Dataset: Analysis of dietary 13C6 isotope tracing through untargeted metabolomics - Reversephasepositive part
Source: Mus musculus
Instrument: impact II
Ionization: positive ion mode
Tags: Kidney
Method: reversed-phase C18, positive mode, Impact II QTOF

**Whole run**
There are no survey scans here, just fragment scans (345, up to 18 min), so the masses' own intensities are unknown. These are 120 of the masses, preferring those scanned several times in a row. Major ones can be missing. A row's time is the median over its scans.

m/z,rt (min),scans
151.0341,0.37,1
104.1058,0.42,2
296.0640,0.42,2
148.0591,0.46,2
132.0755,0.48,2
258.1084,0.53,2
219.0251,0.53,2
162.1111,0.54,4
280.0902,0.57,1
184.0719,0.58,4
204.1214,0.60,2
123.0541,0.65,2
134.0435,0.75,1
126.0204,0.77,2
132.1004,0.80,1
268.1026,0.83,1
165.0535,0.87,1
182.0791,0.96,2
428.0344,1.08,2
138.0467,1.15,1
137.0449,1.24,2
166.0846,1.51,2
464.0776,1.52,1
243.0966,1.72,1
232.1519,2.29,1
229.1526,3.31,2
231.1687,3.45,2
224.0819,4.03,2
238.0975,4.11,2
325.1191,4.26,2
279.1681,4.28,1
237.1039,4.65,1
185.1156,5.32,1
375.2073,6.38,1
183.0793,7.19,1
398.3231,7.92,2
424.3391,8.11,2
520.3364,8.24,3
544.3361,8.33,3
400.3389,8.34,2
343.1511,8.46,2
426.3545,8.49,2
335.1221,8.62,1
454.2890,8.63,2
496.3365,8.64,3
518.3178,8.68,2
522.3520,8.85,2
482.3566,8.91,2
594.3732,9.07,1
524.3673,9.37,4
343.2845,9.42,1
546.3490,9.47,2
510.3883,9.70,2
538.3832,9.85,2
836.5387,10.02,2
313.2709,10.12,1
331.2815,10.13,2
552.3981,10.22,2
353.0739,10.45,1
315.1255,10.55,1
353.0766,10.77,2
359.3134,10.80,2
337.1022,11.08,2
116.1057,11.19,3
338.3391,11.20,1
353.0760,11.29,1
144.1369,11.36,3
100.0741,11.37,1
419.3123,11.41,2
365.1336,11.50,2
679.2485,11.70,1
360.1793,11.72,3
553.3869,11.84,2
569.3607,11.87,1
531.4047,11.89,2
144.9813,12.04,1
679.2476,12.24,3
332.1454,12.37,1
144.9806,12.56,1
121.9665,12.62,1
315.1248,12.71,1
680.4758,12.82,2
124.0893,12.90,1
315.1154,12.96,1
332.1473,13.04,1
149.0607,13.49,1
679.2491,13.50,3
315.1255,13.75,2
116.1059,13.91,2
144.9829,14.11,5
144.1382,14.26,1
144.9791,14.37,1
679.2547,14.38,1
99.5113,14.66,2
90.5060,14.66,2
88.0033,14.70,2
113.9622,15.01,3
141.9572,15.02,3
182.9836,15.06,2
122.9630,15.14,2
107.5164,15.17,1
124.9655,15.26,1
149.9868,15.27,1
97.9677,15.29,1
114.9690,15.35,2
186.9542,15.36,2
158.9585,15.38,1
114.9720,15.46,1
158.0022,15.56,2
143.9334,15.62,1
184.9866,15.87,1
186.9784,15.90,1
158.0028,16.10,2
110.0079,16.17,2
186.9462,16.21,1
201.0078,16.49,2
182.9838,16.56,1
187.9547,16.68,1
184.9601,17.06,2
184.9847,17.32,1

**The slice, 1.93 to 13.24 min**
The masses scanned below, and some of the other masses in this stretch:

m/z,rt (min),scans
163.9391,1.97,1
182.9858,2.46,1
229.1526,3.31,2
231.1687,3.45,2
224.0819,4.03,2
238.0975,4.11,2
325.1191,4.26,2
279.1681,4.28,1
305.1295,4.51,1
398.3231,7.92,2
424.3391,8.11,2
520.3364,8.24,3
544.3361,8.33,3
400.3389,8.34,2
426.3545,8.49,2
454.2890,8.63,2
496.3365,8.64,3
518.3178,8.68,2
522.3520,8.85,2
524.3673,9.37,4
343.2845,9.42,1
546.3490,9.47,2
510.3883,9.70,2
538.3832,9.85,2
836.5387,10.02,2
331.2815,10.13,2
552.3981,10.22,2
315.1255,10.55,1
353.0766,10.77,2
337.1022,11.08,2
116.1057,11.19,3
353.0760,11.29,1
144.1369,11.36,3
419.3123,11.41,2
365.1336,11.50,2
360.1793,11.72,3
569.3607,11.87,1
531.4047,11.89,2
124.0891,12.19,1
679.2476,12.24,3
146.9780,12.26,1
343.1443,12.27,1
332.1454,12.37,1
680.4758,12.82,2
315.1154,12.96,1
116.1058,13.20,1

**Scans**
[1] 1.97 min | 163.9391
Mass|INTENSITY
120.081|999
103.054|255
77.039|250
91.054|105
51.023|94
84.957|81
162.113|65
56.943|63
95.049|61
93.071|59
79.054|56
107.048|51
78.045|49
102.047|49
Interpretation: Unassigned.

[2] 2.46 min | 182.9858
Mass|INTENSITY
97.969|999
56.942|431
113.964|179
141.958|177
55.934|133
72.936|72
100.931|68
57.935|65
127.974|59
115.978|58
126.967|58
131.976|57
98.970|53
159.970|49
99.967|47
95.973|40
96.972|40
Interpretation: Likely inorganic or metal-containing ion.

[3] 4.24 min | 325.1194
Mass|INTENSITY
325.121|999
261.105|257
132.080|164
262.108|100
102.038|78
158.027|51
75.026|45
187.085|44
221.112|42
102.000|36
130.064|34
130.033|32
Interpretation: Tentative composition C15H21N2O4S+. This scan alone may not settle the call.
Annotated peaks: 325.121 = C15H21N2O4S+ precursor; 261.105 = C14H17N2OS+ (loss of CH2O2 + H2O); 187.085 = C11H11N2O+; 158.027 = C6H8NO2S+; 132.080 = C9H10N+; 130.064 = C9H8N+; 130.033 = C5H8NOS+; 102.038 = C4H8NS+; 102.000 = C3H4NOS+; 75.026 = C3H7S+

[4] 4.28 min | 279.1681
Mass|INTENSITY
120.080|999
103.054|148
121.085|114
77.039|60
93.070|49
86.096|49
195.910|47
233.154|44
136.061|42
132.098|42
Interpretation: Tentatively 2-[[(2S)-2-amino-3-phenylpropanoyl]amino]hexanoic acid, CCCCC(NC(=O)C(N)Cc1ccccc1)C(=O)O or a related isomer (C15H22N2O3, [M+H]+). Likely class: Carboxylic acids and derivatives.
Annotated peaks: 120.080 = C8H10N+; 103.054 = C8H7+; 93.070 = C7H9+; 86.096 = C5H12N+; 77.039 = C6H5+

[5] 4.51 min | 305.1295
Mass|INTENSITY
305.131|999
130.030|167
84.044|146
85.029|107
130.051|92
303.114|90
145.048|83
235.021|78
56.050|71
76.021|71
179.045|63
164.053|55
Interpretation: Tentative composition C16H21N2O2S+. This scan alone may not settle the call.

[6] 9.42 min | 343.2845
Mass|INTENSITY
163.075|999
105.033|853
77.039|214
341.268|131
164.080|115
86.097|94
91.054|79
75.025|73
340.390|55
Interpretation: By mass alone: 91.054 C7H7+, 77.039 C6H5+.

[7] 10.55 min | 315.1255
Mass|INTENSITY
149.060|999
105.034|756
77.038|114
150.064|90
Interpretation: By mass alone: 77.038 C6H5+. Ranked ion formulas (unconfirmed): C11H23O10+ 0.37.

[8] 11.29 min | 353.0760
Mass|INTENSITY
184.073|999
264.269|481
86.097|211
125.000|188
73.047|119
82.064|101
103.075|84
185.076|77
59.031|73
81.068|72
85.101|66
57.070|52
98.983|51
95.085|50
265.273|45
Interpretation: By mass alone: 86.097 C5H12N+, 85.101 C6H13+, 57.070 C4H9+.

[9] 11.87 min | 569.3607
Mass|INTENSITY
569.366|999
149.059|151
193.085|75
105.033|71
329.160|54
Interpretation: Tentative composition C30H58KO5S+. This ion alone may not settle the call.
Annotated peaks: 569.366 = C30H58KO5S+ precursor; 193.085 = C11H13O3+; 149.059 = C9H9O2+; 105.033 = C7H5O+

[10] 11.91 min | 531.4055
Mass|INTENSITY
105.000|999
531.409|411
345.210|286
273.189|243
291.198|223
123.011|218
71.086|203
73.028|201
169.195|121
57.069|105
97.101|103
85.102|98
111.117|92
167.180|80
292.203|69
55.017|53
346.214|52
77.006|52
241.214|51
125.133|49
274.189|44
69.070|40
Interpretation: Level 2: C30H58O5S | [M+H]+ | CCCCCCCCCCCCOC(=O)CCSCCC(=O)OCCCCCCC(O)CCCCC Chain, branch and double-bond positions are not determined. Class: Carboxylic acids and derivatives.
Annotated peaks: 531.409 = C30H59O5S+ precursor; 345.210 = C18H33O4S+; 291.198 = C15H31O3S+; 169.195 = C12H25+; 167.180 = C12H23+; 125.133 = C9H17+; 123.011 = C3H7O3S+; 111.117 = C8H15+; 105.000 = C3H5O2S+; 97.101 = C7H13+; 85.102 = C6H13+; 77.006 = C2H5OS+; 73.028 = C3H5O2+; 71.086 = C5H11+

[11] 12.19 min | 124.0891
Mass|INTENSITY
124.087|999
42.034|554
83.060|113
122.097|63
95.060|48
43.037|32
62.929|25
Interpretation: Unassigned.

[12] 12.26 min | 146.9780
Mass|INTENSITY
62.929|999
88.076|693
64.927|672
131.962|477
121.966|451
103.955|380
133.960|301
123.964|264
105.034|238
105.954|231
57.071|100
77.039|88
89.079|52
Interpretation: Likely inorganic or metal-containing ion.

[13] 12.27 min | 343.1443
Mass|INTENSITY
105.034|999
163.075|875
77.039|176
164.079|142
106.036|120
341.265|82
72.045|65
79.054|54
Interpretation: By mass alone: 79.054 C6H7+, 77.039 C6H5+. Ranked ion formulas (unconfirmed): C13H24N2NaO7+ 0.08.

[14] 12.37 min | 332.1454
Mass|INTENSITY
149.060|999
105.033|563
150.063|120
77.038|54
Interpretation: Likely Diethylene glycol dibenzoate, O=C(OCCOCCOC(=O)c1ccccc1)c1ccccc1 or a close isomer (C18H18O5, [M+NH4]+). Likely class: Benzene and substituted derivatives.
Chance of each structure for C18H18O5 [M+NH4]+: Diethylene glycol dibenzoate, O=C(OCCOCCOC(=O)c1ccccc1)c1ccccc1: 48%; not listed: 52%
Annotated peaks: 149.060 = C9H9O2+; 105.033 = C7H5O+; 77.038 = C6H5+

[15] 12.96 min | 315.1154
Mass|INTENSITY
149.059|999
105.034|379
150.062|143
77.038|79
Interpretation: By mass alone: 77.038 C6H5+. Ranked ion formulas (unconfirmed): C13H19N2O7+ 0.13.

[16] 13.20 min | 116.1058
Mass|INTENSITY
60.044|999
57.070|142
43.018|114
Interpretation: Tentative composition C6H14NO+.
Chance of each structure for C6H13NO [M+H]+: N-(2-Methylpropyl)acetamide, CC(=O)NCC(C)C: 11%; not listed: 89%
Annotated peaks: 60.044 = C2H6NO+ (loss of C4H8); 57.070 = C4H9+ (loss of C2H5NO); 43.018 = C2H3O+ (loss of C4H11N)

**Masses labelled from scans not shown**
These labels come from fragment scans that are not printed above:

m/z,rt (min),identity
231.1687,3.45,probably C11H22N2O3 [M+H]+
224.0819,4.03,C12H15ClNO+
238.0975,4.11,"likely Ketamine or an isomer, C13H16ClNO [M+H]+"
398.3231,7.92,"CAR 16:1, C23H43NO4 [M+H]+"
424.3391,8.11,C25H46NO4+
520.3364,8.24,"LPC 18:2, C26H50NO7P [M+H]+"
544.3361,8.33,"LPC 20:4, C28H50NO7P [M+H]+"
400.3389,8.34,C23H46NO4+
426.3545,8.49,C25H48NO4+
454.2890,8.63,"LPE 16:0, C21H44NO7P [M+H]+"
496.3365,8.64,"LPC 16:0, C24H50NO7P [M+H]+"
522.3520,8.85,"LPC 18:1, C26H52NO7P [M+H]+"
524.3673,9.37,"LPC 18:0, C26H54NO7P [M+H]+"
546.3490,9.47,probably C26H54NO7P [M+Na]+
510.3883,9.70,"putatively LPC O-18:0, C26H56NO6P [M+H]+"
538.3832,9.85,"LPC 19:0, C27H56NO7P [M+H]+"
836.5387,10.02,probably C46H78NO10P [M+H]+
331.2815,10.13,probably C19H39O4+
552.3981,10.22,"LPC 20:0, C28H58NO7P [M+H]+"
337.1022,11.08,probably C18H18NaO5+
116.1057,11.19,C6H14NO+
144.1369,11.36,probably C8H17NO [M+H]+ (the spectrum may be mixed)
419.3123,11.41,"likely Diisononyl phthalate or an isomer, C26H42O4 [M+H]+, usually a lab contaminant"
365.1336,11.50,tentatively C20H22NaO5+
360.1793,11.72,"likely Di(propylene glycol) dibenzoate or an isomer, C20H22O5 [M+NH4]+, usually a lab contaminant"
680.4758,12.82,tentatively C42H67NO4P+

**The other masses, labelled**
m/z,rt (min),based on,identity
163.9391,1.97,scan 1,no label
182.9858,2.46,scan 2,probably an inorganic or metal-containing ion
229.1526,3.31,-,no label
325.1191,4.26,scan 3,tentatively C15H21N2O4S+
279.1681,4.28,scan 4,"tentatively 2-[[(2S)-2-amino-3-phenylpropanoyl]amino]hexanoic acid or an isomer, C15H22N2O3 [M+H]+"
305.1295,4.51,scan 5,tentatively C16H21N2O2S+
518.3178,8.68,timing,probably [M+Na]+ of the molecule that gives 496.3365 (LPC 16:0)
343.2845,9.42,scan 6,no label
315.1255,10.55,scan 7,no label
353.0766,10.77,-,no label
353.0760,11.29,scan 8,no label
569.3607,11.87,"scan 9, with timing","probably [M+K]+ of the molecule that gives 531.4047 (putatively CCCCCCCCCCCCOC(=O)CCSCCC(=O)OCCCCCCC(O)CCCCC or an isomer), usually a lab contaminant"
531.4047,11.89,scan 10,"putatively CCCCCCCCCCCCOC(=O)CCSCCC(=O)OCCCCCCC(O)CCCCC or an isomer, C30H58O5S [M+H]+, usually a lab contaminant"
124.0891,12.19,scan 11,no label
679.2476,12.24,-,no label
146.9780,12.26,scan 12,probably an inorganic or metal-containing ion
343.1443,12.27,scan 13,no label
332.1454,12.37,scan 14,"likely Diethylene glycol dibenzoate or an isomer, C18H18O5 [M+NH4]+, usually a lab contaminant"
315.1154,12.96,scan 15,no label
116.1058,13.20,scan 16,tentatively C6H14NO+

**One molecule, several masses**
- At 8.64 min, 2 masses probably come from one molecule, LPC 16:0 (C24H50NO7P): 496.3365 [M+H]+ and 518.3178 [M+Na]+.
- At 11.89 min, 2 masses probably come from one molecule, putatively CCCCCCCCCCCCOC(=O)CCSCCC(=O)OCCCCCCC(O)CCCCC or an isomer (C30H58O5S), usually a lab contaminant: 531.4047 [M+H]+ and 569.3607 [M+K]+.